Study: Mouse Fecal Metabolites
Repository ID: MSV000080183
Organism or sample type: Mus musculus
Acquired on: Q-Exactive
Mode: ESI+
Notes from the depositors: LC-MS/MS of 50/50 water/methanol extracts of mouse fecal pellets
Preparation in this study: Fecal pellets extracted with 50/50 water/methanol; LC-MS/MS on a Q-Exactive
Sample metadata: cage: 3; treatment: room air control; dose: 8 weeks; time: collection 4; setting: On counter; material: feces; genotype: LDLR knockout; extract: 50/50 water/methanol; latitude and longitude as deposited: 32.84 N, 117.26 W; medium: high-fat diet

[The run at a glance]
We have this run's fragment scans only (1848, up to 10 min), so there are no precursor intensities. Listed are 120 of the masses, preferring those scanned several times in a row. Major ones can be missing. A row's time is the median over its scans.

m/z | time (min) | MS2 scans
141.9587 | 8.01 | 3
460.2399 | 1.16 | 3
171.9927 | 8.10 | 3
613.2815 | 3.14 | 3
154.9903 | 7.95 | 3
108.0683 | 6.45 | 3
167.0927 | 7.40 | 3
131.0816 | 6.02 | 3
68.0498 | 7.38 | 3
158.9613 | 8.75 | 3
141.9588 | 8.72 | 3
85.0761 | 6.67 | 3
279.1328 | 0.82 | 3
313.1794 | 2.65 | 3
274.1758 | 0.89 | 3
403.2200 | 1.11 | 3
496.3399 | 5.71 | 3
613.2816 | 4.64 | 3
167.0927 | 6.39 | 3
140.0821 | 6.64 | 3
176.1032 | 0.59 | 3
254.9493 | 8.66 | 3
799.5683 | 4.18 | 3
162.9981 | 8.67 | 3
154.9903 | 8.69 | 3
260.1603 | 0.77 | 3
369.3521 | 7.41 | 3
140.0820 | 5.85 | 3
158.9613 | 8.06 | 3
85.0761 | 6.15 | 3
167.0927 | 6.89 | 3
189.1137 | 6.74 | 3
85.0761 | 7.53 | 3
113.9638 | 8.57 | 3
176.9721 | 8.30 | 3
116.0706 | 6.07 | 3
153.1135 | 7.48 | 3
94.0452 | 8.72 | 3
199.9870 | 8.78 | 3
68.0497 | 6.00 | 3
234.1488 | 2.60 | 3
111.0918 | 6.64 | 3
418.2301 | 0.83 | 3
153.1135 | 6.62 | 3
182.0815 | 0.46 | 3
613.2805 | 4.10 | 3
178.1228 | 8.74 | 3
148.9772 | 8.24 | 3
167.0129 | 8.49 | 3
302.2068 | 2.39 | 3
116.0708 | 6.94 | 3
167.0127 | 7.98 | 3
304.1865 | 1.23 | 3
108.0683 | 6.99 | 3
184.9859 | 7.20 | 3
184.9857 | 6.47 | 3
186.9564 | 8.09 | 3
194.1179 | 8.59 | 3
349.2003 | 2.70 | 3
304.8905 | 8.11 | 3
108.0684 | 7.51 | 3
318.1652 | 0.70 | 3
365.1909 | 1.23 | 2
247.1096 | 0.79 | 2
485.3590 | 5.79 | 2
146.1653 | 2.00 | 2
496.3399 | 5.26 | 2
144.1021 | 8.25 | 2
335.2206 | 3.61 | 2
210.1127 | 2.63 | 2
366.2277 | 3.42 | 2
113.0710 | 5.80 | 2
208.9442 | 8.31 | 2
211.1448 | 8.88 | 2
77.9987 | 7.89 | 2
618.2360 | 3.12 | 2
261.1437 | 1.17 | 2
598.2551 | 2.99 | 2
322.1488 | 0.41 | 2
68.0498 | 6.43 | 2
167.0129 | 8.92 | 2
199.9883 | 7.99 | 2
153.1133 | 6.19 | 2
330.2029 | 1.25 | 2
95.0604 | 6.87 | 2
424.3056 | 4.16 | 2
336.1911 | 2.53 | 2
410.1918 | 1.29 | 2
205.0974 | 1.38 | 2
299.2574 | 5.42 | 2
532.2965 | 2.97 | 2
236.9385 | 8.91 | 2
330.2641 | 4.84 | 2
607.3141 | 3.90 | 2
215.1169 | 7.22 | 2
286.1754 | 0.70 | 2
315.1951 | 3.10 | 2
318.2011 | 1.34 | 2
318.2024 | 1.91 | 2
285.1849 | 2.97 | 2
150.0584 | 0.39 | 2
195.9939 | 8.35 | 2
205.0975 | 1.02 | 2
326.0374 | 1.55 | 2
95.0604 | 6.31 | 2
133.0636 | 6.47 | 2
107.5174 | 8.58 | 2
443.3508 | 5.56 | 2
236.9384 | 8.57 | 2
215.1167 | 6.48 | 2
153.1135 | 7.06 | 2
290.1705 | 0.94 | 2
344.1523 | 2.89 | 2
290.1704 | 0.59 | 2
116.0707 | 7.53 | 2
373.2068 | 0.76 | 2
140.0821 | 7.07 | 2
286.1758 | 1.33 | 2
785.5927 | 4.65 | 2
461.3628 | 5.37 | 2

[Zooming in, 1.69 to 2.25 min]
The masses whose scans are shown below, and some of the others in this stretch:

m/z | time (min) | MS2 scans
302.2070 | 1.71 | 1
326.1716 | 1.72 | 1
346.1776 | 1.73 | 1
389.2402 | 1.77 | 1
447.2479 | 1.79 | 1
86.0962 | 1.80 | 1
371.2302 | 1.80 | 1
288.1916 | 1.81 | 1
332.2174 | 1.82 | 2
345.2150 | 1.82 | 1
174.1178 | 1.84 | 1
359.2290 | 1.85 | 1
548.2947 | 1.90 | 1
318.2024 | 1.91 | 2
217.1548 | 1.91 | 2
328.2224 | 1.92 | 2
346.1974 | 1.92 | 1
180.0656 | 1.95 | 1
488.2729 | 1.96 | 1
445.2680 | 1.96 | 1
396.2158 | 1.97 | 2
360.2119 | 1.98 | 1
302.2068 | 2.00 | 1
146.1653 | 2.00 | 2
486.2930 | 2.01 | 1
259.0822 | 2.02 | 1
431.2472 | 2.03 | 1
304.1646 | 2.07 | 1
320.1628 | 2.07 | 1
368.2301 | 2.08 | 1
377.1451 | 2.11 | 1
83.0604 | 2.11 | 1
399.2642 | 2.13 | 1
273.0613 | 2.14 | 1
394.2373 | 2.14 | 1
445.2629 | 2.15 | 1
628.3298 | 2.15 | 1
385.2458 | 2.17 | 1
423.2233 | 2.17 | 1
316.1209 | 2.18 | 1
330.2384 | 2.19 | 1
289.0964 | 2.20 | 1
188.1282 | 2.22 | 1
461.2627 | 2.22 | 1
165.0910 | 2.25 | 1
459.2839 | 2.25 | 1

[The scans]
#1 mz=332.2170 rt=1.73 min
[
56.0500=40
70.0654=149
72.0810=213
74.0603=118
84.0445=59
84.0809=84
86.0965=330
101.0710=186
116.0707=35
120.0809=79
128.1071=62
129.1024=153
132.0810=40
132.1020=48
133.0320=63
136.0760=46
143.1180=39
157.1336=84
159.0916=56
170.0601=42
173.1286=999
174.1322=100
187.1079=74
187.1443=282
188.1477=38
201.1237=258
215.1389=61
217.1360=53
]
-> Ion C15H30N3O5+, likely [M+H]+ of C15H29N3O5; structure open. (p = 0.95).
Peak formulas, by exact mass: 215.1389 = C10H19N2O3+ | 201.1237 = C9H17N2O3+ | 187.1443 = C9H19N2O2+ | 187.1079 = C8H15N2O3+ | 173.1286 = C8H17N2O2+ | 170.0601 = C11H8NO+ | 159.0916 = C10H11N2+ | 157.1336 = C8H17N2O+ | 136.0760 = C8H10NO+ | 132.1020 = C6H14NO2+ | 132.0810 = C9H10N+ | 129.1024 = C6H13N2O+ | 128.1071 = C7H14NO+ | 120.0809 = C8H10N+ | 101.0710 = C4H9N2O+ | 86.0965 = C5H12N+ | 84.0809 = C5H10N+ | 84.0445 = C4H6NO+ | 74.0603 = C3H8NO+ | 72.0810 = C4H10N+ | 70.0654 = C4H8N+ | 56.0500 = C3H6N+
Chance of each structure for C15H29N3O5 [M+H]+: 20% Thr-Val-Leu, CC(C)CC(NC(=O)C(NC(=O)C(N)C(C)O)C(C)C)C(=O)O | 14% Thr-Val-Ile, CCC(C)C(NC(=O)C(NC(=O)C(N)C(C)O)C(C)C)C(=O)O | 66% not listed

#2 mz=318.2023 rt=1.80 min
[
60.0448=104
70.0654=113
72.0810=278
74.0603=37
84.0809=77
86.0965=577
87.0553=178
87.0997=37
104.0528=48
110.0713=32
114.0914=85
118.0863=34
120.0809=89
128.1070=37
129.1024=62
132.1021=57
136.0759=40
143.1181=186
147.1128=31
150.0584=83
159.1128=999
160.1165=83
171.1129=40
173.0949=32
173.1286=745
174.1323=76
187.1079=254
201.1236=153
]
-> Ion C14H28N3O5+, likely [M+H]+ of C14H27N3O5; structure open. (p = 0.97).
Peak formulas, by exact mass: 201.1236 = C9H17N2O3+ | 187.1079 = C8H15N2O3+ | 173.1286 = C8H17N2O2+ | 159.1128 = C7H15N2O2+ | 143.1181 = C7H15N2O+ | 136.0759 = C8H10NO+ | 132.1021 = C6H14NO2+ | 129.1024 = C6H13N2O+ | 120.0809 = C8H10N+ | 114.0914 = C6H12NO+ | 87.0553 = C3H7N2O+ | 86.0965 = C5H12N+ | 84.0809 = C5H10N+ | 72.0810 = C4H10N+ | 70.0654 = C4H8N+ | 60.0448 = C2H6NO+
Chance of each structure for C14H27N3O5 [M+H]+: 20% Ser-Val-Ile, CCC(C)C(NC(=O)C(NC(=O)C(N)CO)C(C)C)C(=O)O | 15% Ser-Val-Leu, CC(C)CC(NC(=O)C(NC(=O)C(N)CO)C(C)C)C(=O)O | 7% Ser-Leu-Val, CC(C)CC(NC(=O)C(N)CO)C(=O)NC(C(=O)O)C(C)C | 58% not listed

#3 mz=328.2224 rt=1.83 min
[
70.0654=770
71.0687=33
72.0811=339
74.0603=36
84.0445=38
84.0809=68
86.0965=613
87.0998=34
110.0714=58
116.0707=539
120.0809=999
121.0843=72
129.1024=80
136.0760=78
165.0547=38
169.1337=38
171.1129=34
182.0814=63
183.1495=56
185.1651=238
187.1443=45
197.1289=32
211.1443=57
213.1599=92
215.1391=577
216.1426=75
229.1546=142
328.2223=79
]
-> Ion C16H30N3O4+, likely [M+H]+ of C16H29N3O4; structure open. (p = 1.00).
Peak formulas, by exact mass: 328.2223 = precursor | 229.1546 = C11H21N2O3+ loss of C5H9NO | 215.1391 = C10H19N2O3+ | 213.1599 = C11H21N2O2+ | 211.1443 = C11H19N2O2+ | 187.1443 = C9H19N2O2+ | 185.1651 = C10H21N2O+ | 183.1495 = C10H19N2O+ | 182.0814 = C9H12NO3+ | 136.0760 = C8H10NO+ | 129.1024 = C6H13N2O+ | 120.0809 = C8H10N+ | 116.0707 = C5H10NO2+ | 110.0714 = C5H8N3+ | 86.0965 = C5H12N+ | 84.0809 = C5H10N+ | 72.0811 = C4H10N+ | 70.0654 = C4H8N+
Chance of each structure for C16H29N3O4 [M+H]+: 9% Ile-Val-Pro, CCC(C)C(N)C(=O)NC(C(=O)N1CCCC1C(=O)O)C(C)C | 7% Ile-Pro-Val, CCC(C)C(N)C(=O)N1CCCC1C(=O)NC(C(=O)O)C(C)C | 3% Val-Ile-Pro, CCC(C)C(NC(=O)C(N)C(C)C)C(=O)N1CCCC1C(=O)O | 81% not listed

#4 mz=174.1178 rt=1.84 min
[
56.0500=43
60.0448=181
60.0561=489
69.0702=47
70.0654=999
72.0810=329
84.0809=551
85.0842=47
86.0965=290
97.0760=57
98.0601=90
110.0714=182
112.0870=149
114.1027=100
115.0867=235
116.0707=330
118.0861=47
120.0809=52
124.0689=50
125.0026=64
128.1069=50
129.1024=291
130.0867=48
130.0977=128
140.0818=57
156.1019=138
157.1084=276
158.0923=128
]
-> No annotation.

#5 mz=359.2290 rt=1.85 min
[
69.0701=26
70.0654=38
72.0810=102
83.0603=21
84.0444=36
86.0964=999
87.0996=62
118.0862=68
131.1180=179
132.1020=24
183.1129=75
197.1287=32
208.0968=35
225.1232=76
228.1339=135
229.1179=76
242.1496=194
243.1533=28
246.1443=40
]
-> [M+H]+ of C16H30N4O5; a weak lead is Ile-Gln-Val, CCC(C)C(N)C(=O)NC(CCC(N)=O)C(=O)NC(C(=O)O)C(C)C or something close to it. (p = 0.52).
Peak formulas, by exact mass: 246.1443 = C10H20N3O4+ | 242.1496 = C11H20N3O3+ | 229.1179 = C10H17N2O4+ | 228.1339 = C10H18N3O3+ | 225.1232 = C11H17N2O3+ | 183.1129 = C9H15N2O2+ | 131.1180 = C6H15N2O+ | 118.0862 = C5H12NO2+ | 86.0964 = C5H12N+ | 72.0810 = C4H10N+
Chance of each structure for C16H30N4O5 [M+H]+: 38% Ile-Gln-Val, CCC(C)C(N)C(=O)NC(CCC(N)=O)C(=O)NC(C(=O)O)C(C)C | 11% Leu-Gln-Val, CC(C)CC(N)C(=O)NC(CCC(N)=O)C(=O)NC(C(=O)O)C(C)C | 51% not listed

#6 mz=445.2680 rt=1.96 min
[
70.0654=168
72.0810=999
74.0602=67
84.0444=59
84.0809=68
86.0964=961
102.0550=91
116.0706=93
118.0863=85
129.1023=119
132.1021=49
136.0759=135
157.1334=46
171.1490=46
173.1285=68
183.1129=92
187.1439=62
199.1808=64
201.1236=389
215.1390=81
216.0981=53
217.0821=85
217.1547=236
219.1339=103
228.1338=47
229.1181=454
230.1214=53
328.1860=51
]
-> Ion formula probably C20H37N4O7+. A better scan would help confirm this. (p = 0.73).
Peak formulas, by exact mass: 328.1860 = C15H26N3O5+ | 229.1181 = C10H17N2O4+ | 228.1338 = C10H18N3O3+ | 219.1339 = C9H19N2O4+ | 217.1547 = C10H21N2O3+ | 217.0821 = C8H13N2O5+ | 216.0981 = C8H14N3O4+ | 215.1390 = C10H19N2O3+ | 201.1236 = C9H17N2O3+ | 199.1808 = C11H23N2O+ | 187.1439 = C9H19N2O2+ | 183.1129 = C9H15N2O2+ | 173.1285 = C8H17N2O2+ | 171.1490 = C9H19N2O+ | 157.1334 = C8H17N2O+ | 136.0759 = C8H10NO+ | 132.1021 = C6H14NO2+ | 129.1023 = C6H13N2O+ | 118.0863 = C5H12NO2+ | 116.0706 = C5H10NO2+ | 102.0550 = C4H8NO2+ | 86.0964 = C5H12N+ | 84.0809 = C5H10N+ | 84.0444 = C4H6NO+ | 74.0602 = C3H8NO+ | 72.0810 = C4H10N+ | 70.0654 = C4H8N+

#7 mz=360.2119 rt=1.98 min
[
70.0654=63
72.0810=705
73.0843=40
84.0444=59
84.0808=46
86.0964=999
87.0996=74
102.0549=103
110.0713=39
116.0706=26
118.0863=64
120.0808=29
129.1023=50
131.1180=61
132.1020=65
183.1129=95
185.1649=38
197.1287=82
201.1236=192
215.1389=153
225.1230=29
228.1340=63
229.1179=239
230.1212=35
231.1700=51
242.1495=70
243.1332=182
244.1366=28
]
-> Ion C16H30N3O6+, likely [M+H]+ of C16H29N3O6; structure open. (p = 1.00).
Peak formulas, by exact mass: 243.1332 = C11H19N2O4+ | 242.1495 = C11H20N3O3+ | 231.1700 = C11H23N2O3+ | 229.1179 = C10H17N2O4+ | 228.1340 = C10H18N3O3+ | 215.1389 = C10H19N2O3+ | 201.1236 = C9H17N2O3+ | 197.1287 = C10H17N2O2+ | 183.1129 = C9H15N2O2+ | 132.1020 = C6H14NO2+ | 131.1180 = C6H15N2O+ | 129.1023 = C6H13N2O+ | 118.0863 = C5H12NO2+ | 102.0549 = C4H8NO2+ | 86.0964 = C5H12N+ | 84.0808 = C5H10N+ | 84.0444 = C4H6NO+ | 72.0810 = C4H10N+ | 70.0654 = C4H8N+
Chance of each structure for C16H29N3O6 [M+H]+: 7% Val-Glu-Ile, CCC(C)C(NC(=O)C(CCC(=O)O)NC(=O)C(N)C(C)C)C(=O)O | 3% Glu-Val-Ile, CCC(C)C(NC(=O)C(NC(=O)C(N)CCC(=O)O)C(C)C)C(=O)O | 90% not listed

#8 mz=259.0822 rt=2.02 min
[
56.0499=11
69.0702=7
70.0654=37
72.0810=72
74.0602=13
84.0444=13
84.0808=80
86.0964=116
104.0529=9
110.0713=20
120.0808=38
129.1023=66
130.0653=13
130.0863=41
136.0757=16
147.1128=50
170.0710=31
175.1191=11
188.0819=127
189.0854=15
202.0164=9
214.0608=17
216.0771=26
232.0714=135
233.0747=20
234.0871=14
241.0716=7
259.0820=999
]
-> Ion formula probably C12H11N4O3+. A better scan would help confirm this.

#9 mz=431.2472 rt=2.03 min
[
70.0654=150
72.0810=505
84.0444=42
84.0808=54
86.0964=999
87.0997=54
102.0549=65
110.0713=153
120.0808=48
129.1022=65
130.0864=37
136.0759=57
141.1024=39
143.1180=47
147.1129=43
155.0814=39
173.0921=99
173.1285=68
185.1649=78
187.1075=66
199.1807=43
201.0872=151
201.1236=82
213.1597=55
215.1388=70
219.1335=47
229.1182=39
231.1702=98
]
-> [M+H]+ of C19H34N4O7; a weak lead is CCC(C)C(N)C(=O)NC(C)C(=O)NC(C(=O)NC(CCC(=O)O)C(=O)O)C(C)C or something close to it. (p = 0.51).
Peak formulas, by exact mass: 231.1702 = C11H23N2O3+ | 219.1335 = C9H19N2O4+ | 215.1388 = C10H19N2O3+ | 213.1597 = C11H21N2O2+ | 201.1236 = C9H17N2O3+ | 201.0872 = C8H13N2O4+ | 199.1807 = C11H23N2O+ | 187.1075 = C8H15N2O3+ | 185.1649 = C10H21N2O+ | 173.1285 = C8H17N2O2+ | 173.0921 = C7H13N2O3+ | 147.1129 = C6H15N2O2+ | 143.1180 = C7H15N2O+ | 136.0759 = C8H10NO+ | 129.1022 = C6H13N2O+ | 120.0808 = C8H10N+ | 110.0713 = C5H8N3+ | 102.0549 = C4H8NO2+ | 86.0964 = C5H12N+ | 84.0808 = C5H10N+ | 84.0444 = C4H6NO+ | 72.0810 = C4H10N+ | 70.0654 = C4H8N+

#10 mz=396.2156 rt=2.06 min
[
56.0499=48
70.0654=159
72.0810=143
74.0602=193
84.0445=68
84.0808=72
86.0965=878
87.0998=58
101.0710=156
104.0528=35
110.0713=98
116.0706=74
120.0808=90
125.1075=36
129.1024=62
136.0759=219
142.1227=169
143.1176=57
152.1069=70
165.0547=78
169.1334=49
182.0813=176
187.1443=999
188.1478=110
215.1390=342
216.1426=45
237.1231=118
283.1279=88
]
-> Ion C19H30N3O6+, likely [M+H]+ of C19H29N3O6; structure open. (p = 0.99). Likely class: Polypeptides.
Peak formulas, by exact mass: 283.1279 = C13H19N2O5+ | 237.1231 = C12H17N2O3+ | 215.1390 = C10H19N2O3+ | 187.1443 = C9H19N2O2+ | 182.0813 = C9H12NO3+ | 169.1334 = C9H17N2O+ | 165.0547 = C9H9O3+ | 152.1069 = C9H14NO+ | 143.1176 = C7H15N2O+ | 142.1227 = C8H16NO+ | 136.0759 = C8H10NO+ | 129.1024 = C6H13N2O+ | 120.0808 = C8H10N+ | 116.0706 = C5H10NO2+ | 110.0713 = C5H8N3+ | 101.0710 = C4H9N2O+ | 86.0965 = C5H12N+ | 84.0808 = C5H10N+ | 84.0445 = C4H6NO+ | 74.0602 = C3H8NO+ | 72.0810 = C4H10N+ | 70.0654 = C4H8N+ | 56.0499 = C3H6N+
Chance of each structure for C19H29N3O6 [M+H]+: 5% Leu-Thr-Tyr, CC(C)CC(N)C(=O)NC(C(=O)NC(Cc1ccc(O)cc1)C(=O)O)C(C)O | 3% Thr-Ile-Tyr, CCC(C)C(NC(=O)C(N)C(C)O)C(=O)NC(Cc1ccc(O)cc1)C(=O)O | 3% Ile-Thr-Tyr, CCC(C)C(N)C(=O)NC(C(=O)NC(Cc1ccc(O)cc1)C(=O)O)C(C)O | 89% not listed

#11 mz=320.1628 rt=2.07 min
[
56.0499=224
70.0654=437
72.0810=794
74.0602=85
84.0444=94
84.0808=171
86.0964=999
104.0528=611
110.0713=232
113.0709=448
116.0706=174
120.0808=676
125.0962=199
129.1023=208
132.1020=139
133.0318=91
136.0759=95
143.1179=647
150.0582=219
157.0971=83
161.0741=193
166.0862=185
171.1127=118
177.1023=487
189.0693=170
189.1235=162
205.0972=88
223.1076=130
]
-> Ion formula probably C13H26N3O4S+. (p = 0.76).
Peak formulas, by exact mass: 223.1076 = C11H15N2O3+ | 205.0972 = C11H13N2O2+ | 189.1235 = C8H17N2O3+ | 189.0693 = C7H13N2O2S+ | 177.1023 = C10H13N2O+ | 171.1127 = C8H15N2O2+ | 166.0862 = C9H12NO2+ | 161.0741 = C6H13N2OS+ | 157.0971 = C7H13N2O2+ | 150.0582 = C5H12NO2S+ | 143.1179 = C7H15N2O+ | 136.0759 = C8H10NO+ | 133.0318 = C5H9O2S+ | 132.1020 = C6H14NO2+ | 129.1023 = C6H13N2O+ | 125.0962 = C8H13O+ | 120.0808 = C8H10N+ | 116.0706 = C5H10NO2+ | 113.0709 = C5H9N2O+ | 110.0713 = C5H8N3+ | 104.0528 = C4H10NS+ | 86.0964 = C5H12N+ | 84.0808 = C5H10N+ | 84.0444 = C4H6NO+ | 74.0602 = C3H8NO+ | 72.0810 = C4H10N+ | 70.0654 = C4H8N+ | 56.0499 = C3H6N+
Chance of each structure for C13H25N3O4S [M+H]+: 12% Gly-Met-Ile, CCC(C)C(NC(=O)C(CCSC)NC(=O)CN)C(=O)O | 88% not listed

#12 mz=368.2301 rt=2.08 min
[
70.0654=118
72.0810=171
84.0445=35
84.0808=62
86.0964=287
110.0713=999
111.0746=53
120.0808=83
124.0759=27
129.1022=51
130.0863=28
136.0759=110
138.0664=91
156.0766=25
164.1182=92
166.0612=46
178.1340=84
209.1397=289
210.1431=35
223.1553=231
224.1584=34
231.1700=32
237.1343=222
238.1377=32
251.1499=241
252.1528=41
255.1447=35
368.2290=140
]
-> Ion C17H30N5O4+, likely [M+H]+ of C17H29N5O4; structure open. (p = 0.96).
Peak formulas, by exact mass: 368.2290 = precursor | 251.1499 = C12H19N4O2+ | 237.1343 = C11H17N4O2+ | 223.1553 = C11H19N4O+ | 209.1397 = C10H17N4O+ | 178.1340 = C10H16N3+ | 166.0612 = C7H8N3O2+ | 164.1182 = C9H14N3+ | 138.0664 = C6H8N3O+ | 136.0759 = C8H10NO+ | 129.1022 = C6H13N2O+ | 120.0808 = C8H10N+ | 110.0713 = C5H8N3+ | 86.0964 = C5H12N+ | 84.0808 = C5H10N+ | 72.0810 = C4H10N+ | 70.0654 = C4H8N+
Chance of each structure for C17H29N5O4 [M+H]+: 12% CC(C)CC(NC(=O)C(NC(=O)C(N)Cc1cnc[nH]1)C(C)C)C(=O)O | 9% CCC(C)C(NC(=O)C(NC(=O)C(N)Cc1cnc[nH]1)C(C)C)C(=O)O | 79% not listed

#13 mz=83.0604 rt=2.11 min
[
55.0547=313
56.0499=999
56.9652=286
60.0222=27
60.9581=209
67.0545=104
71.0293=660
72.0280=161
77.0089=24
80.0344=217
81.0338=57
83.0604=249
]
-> Composition C4H7N2+; not identified further. A better scan would help confirm this.

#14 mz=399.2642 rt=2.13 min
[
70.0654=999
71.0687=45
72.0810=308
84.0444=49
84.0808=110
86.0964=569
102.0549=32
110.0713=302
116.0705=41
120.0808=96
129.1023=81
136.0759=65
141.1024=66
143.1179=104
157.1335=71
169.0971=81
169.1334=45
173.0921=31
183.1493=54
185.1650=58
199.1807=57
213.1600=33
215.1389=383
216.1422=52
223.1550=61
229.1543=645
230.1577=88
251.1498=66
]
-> [M+H]+ of C19H34N4O5; a weak lead is CCC(C)C(NC(=O)C1CCCN1C(=O)C(NC(=O)C(C)N)C(C)C)C(=O)O or something close to it. (p = 0.52).
Peak formulas, by exact mass: 251.1498 = C12H19N4O2+ | 229.1543 = C11H21N2O3+ | 215.1389 = C10H19N2O3+ | 199.1807 = C11H23N2O+ | 185.1650 = C10H21N2O+ | 183.1493 = C10H19N2O+ | 169.1334 = C9H17N2O+ | 169.0971 = C8H13N2O2+ | 157.1335 = C8H17N2O+ | 143.1179 = C7H15N2O+ | 141.1024 = C7H13N2O+ | 136.0759 = C8H10NO+ | 129.1023 = C6H13N2O+ | 120.0808 = C8H10N+ | 116.0705 = C5H10NO2+ | 110.0713 = C5H8N3+ | 86.0964 = C5H12N+ | 84.0808 = C5H10N+ | 84.0444 = C4H6NO+ | 72.0810 = C4H10N+ | 70.0654 = C4H8N+
Chance of each structure for C19H34N4O5 [M+H]+: 12% CCC(C)C(NC(=O)C1CCCN1C(=O)C(NC(=O)C(C)N)C(C)C)C(=O)O | 4% CCC(C)C(NC(=O)C1CCCN1C(=O)C(C)NC(=O)C(N)C(C)C)C(=O)O (in silico) | 84% not listed

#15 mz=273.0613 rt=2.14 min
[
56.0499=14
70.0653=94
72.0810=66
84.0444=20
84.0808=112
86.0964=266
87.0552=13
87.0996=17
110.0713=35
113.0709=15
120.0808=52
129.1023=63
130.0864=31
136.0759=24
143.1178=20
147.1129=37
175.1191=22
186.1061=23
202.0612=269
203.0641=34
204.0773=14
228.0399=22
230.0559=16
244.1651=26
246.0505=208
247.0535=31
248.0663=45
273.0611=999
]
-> Ion C12H9N4O4+, likely [M+H]+ of C12H8N4O4; structure open.

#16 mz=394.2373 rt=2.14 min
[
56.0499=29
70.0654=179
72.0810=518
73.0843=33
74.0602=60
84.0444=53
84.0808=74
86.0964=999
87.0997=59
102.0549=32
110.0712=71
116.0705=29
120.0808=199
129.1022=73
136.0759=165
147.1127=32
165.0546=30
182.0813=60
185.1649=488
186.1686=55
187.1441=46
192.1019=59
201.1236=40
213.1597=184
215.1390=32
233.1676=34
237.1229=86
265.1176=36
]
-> Ion C20H32N3O5+, likely [M+H]+ of C20H31N3O5; structure open. (p = 0.97). Likely class: Polypeptides.
Peak formulas, by exact mass: 237.1229 = C12H17N2O3+ | 213.1597 = C11H21N2O2+ | 192.1019 = C11H14NO2+ | 187.1441 = C9H19N2O2+ | 185.1649 = C10H21N2O+ | 182.0813 = C9H12NO3+ | 136.0759 = C8H10NO+ | 129.1022 = C6H13N2O+ | 120.0808 = C8H10N+ | 110.0712 = C5H8N3+ | 86.0964 = C5H12N+ | 84.0808 = C5H10N+ | 84.0444 = C4H6NO+ | 74.0602 = C3H8NO+ | 72.0810 = C4H10N+ | 70.0654 = C4H8N+
Chance of each structure for C20H31N3O5 [M+H]+: 6% Ile-Val-Tyr, CCC(C)C(N)C(=O)NC(C(=O)NC(Cc1ccc(O)cc1)C(=O)O)C(C)C | 5% Val-Ile-Tyr, CCC(C)C(NC(=O)C(N)C(C)C)C(=O)NC(Cc1ccc(O)cc1)C(=O)O | 89% not listed

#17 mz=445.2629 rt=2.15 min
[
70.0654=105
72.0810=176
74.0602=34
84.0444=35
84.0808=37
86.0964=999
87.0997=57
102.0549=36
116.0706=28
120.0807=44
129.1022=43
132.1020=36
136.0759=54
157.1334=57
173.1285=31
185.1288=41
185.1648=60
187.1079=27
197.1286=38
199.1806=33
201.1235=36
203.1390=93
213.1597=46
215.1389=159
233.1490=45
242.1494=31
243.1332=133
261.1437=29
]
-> Ion formula probably C20H37N4O7+. A better scan would help confirm this. (p = 0.71).
Peak formulas, by exact mass: 243.1332 = C11H19N2O4+ | 233.1490 = C10H21N2O4+ | 215.1389 = C10H19N2O3+ | 213.1597 = C11H21N2O2+ | 203.1390 = C9H19N2O3+ | 185.1648 = C10H21N2O+ | 185.1288 = C9H17N2O2+ | 157.1334 = C8H17N2O+ | 136.0759 = C8H10NO+ | 129.1022 = C6H13N2O+ | 120.0807 = C8H10N+ | 86.0964 = C5H12N+ | 72.0810 = C4H10N+ | 70.0654 = C4H8N+

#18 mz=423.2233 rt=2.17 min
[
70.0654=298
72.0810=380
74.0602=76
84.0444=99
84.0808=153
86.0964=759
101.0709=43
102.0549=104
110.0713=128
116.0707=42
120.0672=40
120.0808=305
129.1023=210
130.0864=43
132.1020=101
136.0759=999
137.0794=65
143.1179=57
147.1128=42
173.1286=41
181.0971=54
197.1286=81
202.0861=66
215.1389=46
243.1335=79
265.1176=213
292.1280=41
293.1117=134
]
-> Ion C20H31N4O6+, likely [M+H]+ of C20H30N4O6; structure open. (p = 0.77).
Peak formulas, by exact mass: 293.1117 = C14H17N2O5+ | 292.1280 = C14H18N3O4+ | 265.1176 = C13H17N2O4+ | 243.1335 = C11H19N2O4+ | 215.1389 = C10H19N2O3+ | 202.0861 = C12H12NO2+ | 197.1286 = C10H17N2O2+ | 181.0971 = C9H13N2O2+ | 173.1286 = C8H17N2O2+ | 147.1128 = C6H15N2O2+ | 143.1179 = C7H15N2O+ | 136.0759 = C8H10NO+ | 132.1020 = C6H14NO2+ | 130.0864 = C6H12NO2+ | 129.1023 = C6H13N2O+ | 120.0808 = C8H10N+ | 116.0707 = C5H10NO2+ | 110.0713 = C5H8N3+ | 102.0549 = C4H8NO2+ | 101.0709 = C4H9N2O+ | 86.0964 = C5H12N+ | 84.0808 = C5H10N+ | 84.0444 = C4H6NO+ | 74.0602 = C3H8NO+ | 72.0810 = C4H10N+ | 70.0654 = C4H8N+

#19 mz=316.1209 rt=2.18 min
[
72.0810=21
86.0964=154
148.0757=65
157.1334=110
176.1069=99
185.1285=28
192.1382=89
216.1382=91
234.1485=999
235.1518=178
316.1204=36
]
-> Ion formula probably C14H22NO5S+. (p = 0.58).
Peak formulas, by exact mass: 316.1204 = precursor | 234.1485 = C14H20NO2+ loss of H2O3S | 216.1382 = C14H18NO+ | 192.1382 = C12H18NO+ | 176.1069 = C11H14NO+ | 148.0757 = C9H10NO+ | 86.0964 = C5H12N+

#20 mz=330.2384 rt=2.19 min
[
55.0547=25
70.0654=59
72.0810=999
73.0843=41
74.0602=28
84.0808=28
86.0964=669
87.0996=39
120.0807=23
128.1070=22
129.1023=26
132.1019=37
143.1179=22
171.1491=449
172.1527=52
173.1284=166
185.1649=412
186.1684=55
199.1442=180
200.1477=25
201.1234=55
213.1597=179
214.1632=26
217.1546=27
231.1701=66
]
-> [M+H]+ of C16H31N3O4; a weak lead is Val-Val-Ile, CCC(C)C(NC(=O)C(NC(=O)C(N)C(C)C)C(C)C)C(=O)O or something close to it. (p = 0.52).
Peak formulas, by exact mass: 231.1701 = C11H23N2O3+ loss of C5H9NO | 213.1597 = C11H21N2O2+ | 201.1234 = C9H17N2O3+ | 199.1442 = C10H19N2O2+ | 185.1649 = C10H21N2O+ | 173.1284 = C8H17N2O2+ | 171.1491 = C9H19N2O+ | 86.0964 = C5H12N+ | 72.0810 = C4H10N+ | 70.0654 = C4H8N+
Chance of each structure for C16H31N3O4 [M+H]+: 21% Val-Val-Ile, CCC(C)C(NC(=O)C(NC(=O)C(N)C(C)C)C(C)C)C(=O)O | 13% Val-Ile-Val, CCC(C)C(NC(=O)C(N)C(C)C)C(=O)NC(C(=O)O)C(C)C | 66% not listed

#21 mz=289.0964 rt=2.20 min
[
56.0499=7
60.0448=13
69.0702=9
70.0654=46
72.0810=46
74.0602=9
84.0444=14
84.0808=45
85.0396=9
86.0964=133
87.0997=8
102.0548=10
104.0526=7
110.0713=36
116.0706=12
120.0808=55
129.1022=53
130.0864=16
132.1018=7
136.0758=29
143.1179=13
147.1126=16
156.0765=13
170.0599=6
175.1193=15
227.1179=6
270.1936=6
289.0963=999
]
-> Low-mass fragments fit 120.0808 C8H10N+, 116.0706 C5H10NO2+, 102.0548 C4H8NO2+, 86.0964 C5H12N+, 85.0396 C3H5N2O+, 84.0808 C5H10N+, 84.0444 C4H6NO+, 74.0602 C3H8NO+, 72.0810 C4H10N+, 70.0654 C4H8N+, 69.0702 C5H9+, 60.0448 C2H6NO+, 56.0499 C3H6N+. Formula candidates: C10H17N4O4S+, score 0.14.

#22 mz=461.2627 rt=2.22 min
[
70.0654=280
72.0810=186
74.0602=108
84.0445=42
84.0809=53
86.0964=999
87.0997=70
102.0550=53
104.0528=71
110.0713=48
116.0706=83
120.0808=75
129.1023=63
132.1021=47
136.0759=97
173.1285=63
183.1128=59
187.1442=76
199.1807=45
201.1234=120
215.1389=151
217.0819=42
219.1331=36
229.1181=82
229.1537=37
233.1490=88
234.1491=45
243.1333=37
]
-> Ion formula probably C20H37N4O8+. A better scan would help confirm this. (p = 0.85).
Peak formulas, by exact mass: 234.1491 = C14H20NO2+ | 233.1490 = C10H21N2O4+ | 229.1181 = C10H17N2O4+ | 217.0819 = C8H13N2O5+ | 215.1389 = C10H19N2O3+ | 201.1234 = C9H17N2O3+ | 199.1807 = C11H23N2O+ | 187.1442 = C9H19N2O2+ | 183.1128 = C9H15N2O2+ | 173.1285 = C8H17N2O2+ | 136.0759 = C8H10NO+ | 132.1021 = C6H14NO2+ | 129.1023 = C6H13N2O+ | 120.0808 = C8H10N+ | 116.0706 = C5H10NO2+ | 110.0713 = C5H8N3+ | 102.0550 = C4H8NO2+ | 86.0964 = C5H12N+ | 84.0809 = C5H10N+ | 84.0445 = C4H6NO+ | 74.0602 = C3H8NO+ | 72.0810 = C4H10N+ | 70.0654 = C4H8N+

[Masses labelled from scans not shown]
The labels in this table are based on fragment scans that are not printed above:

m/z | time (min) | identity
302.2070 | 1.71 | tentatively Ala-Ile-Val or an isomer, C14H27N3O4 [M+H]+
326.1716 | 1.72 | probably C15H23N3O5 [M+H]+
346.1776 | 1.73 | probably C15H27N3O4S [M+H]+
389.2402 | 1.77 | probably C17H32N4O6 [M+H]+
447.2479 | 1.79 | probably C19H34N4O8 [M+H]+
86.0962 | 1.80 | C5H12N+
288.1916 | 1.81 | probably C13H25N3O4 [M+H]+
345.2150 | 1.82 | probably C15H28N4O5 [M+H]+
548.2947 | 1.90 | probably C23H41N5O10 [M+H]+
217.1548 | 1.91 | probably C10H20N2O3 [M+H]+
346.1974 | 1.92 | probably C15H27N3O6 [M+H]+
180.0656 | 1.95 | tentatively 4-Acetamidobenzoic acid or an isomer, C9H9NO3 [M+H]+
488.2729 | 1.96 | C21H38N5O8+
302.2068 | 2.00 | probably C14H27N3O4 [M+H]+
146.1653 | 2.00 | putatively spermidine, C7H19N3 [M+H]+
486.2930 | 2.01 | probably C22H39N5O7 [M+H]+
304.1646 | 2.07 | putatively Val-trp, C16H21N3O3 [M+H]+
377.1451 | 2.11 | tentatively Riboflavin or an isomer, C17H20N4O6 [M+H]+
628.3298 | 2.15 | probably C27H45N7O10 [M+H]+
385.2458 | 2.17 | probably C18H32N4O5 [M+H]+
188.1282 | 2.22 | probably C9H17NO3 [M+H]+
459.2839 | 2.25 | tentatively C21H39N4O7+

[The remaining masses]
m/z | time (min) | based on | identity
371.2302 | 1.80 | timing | probably [M+H-H2O]+ of the molecule that gives 389.2402 (C17H32N4O6)
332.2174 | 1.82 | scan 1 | probably C15H29N3O5 [M+H]+
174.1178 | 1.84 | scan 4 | unassigned
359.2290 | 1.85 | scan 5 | tentatively Ile-Gln-Val or an isomer, C16H30N4O5 [M+H]+
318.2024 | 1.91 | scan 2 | probably C14H27N3O5 [M+H]+
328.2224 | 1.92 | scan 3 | probably C16H29N3O4 [M+H]+
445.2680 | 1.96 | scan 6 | tentatively C20H37N4O7+
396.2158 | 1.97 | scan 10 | probably C19H29N3O6 [M+H]+
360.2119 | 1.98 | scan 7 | probably C16H29N3O6 [M+H]+
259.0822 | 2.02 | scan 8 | tentatively C12H11N4O3+
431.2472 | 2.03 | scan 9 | tentatively CCC(C)C(N)C(=O)NC(C)C(=O)NC(C(=O)NC(CCC(=O)O)C(=O)O)C(C)C or an isomer, C19H34N4O7 [M+H]+
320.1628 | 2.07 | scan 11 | tentatively C13H26N3O4S+
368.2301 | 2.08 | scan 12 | probably C17H29N5O4 [M+H]+
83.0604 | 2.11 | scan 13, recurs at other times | probably C4H7N2+ (perhaps background, or a peak's tail)
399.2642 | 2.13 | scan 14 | tentatively CCC(C)C(NC(=O)C1CCCN1C(=O)C(NC(=O)C(C)N)C(C)C)C(=O)O or an isomer, C19H34N4O5 [M+H]+
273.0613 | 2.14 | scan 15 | probably C12H8N4O4 [M+H]+
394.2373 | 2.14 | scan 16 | probably C20H31N3O5 [M+H]+
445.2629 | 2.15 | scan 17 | tentatively C20H37N4O7+
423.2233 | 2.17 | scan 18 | probably C20H30N4O6 [M+H]+
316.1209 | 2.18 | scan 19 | tentatively C14H22NO5S+
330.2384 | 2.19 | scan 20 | tentatively Val-Val-Ile or an isomer, C16H31N3O4 [M+H]+
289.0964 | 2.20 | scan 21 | unassigned
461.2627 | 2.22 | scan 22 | tentatively C20H37N4O8+
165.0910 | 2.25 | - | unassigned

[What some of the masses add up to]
- At 1.77 min, 2 masses probably come from one molecule, C17H32N4O6: 389.2402 [M+H]+ and 371.2302 [M+H-H2O]+.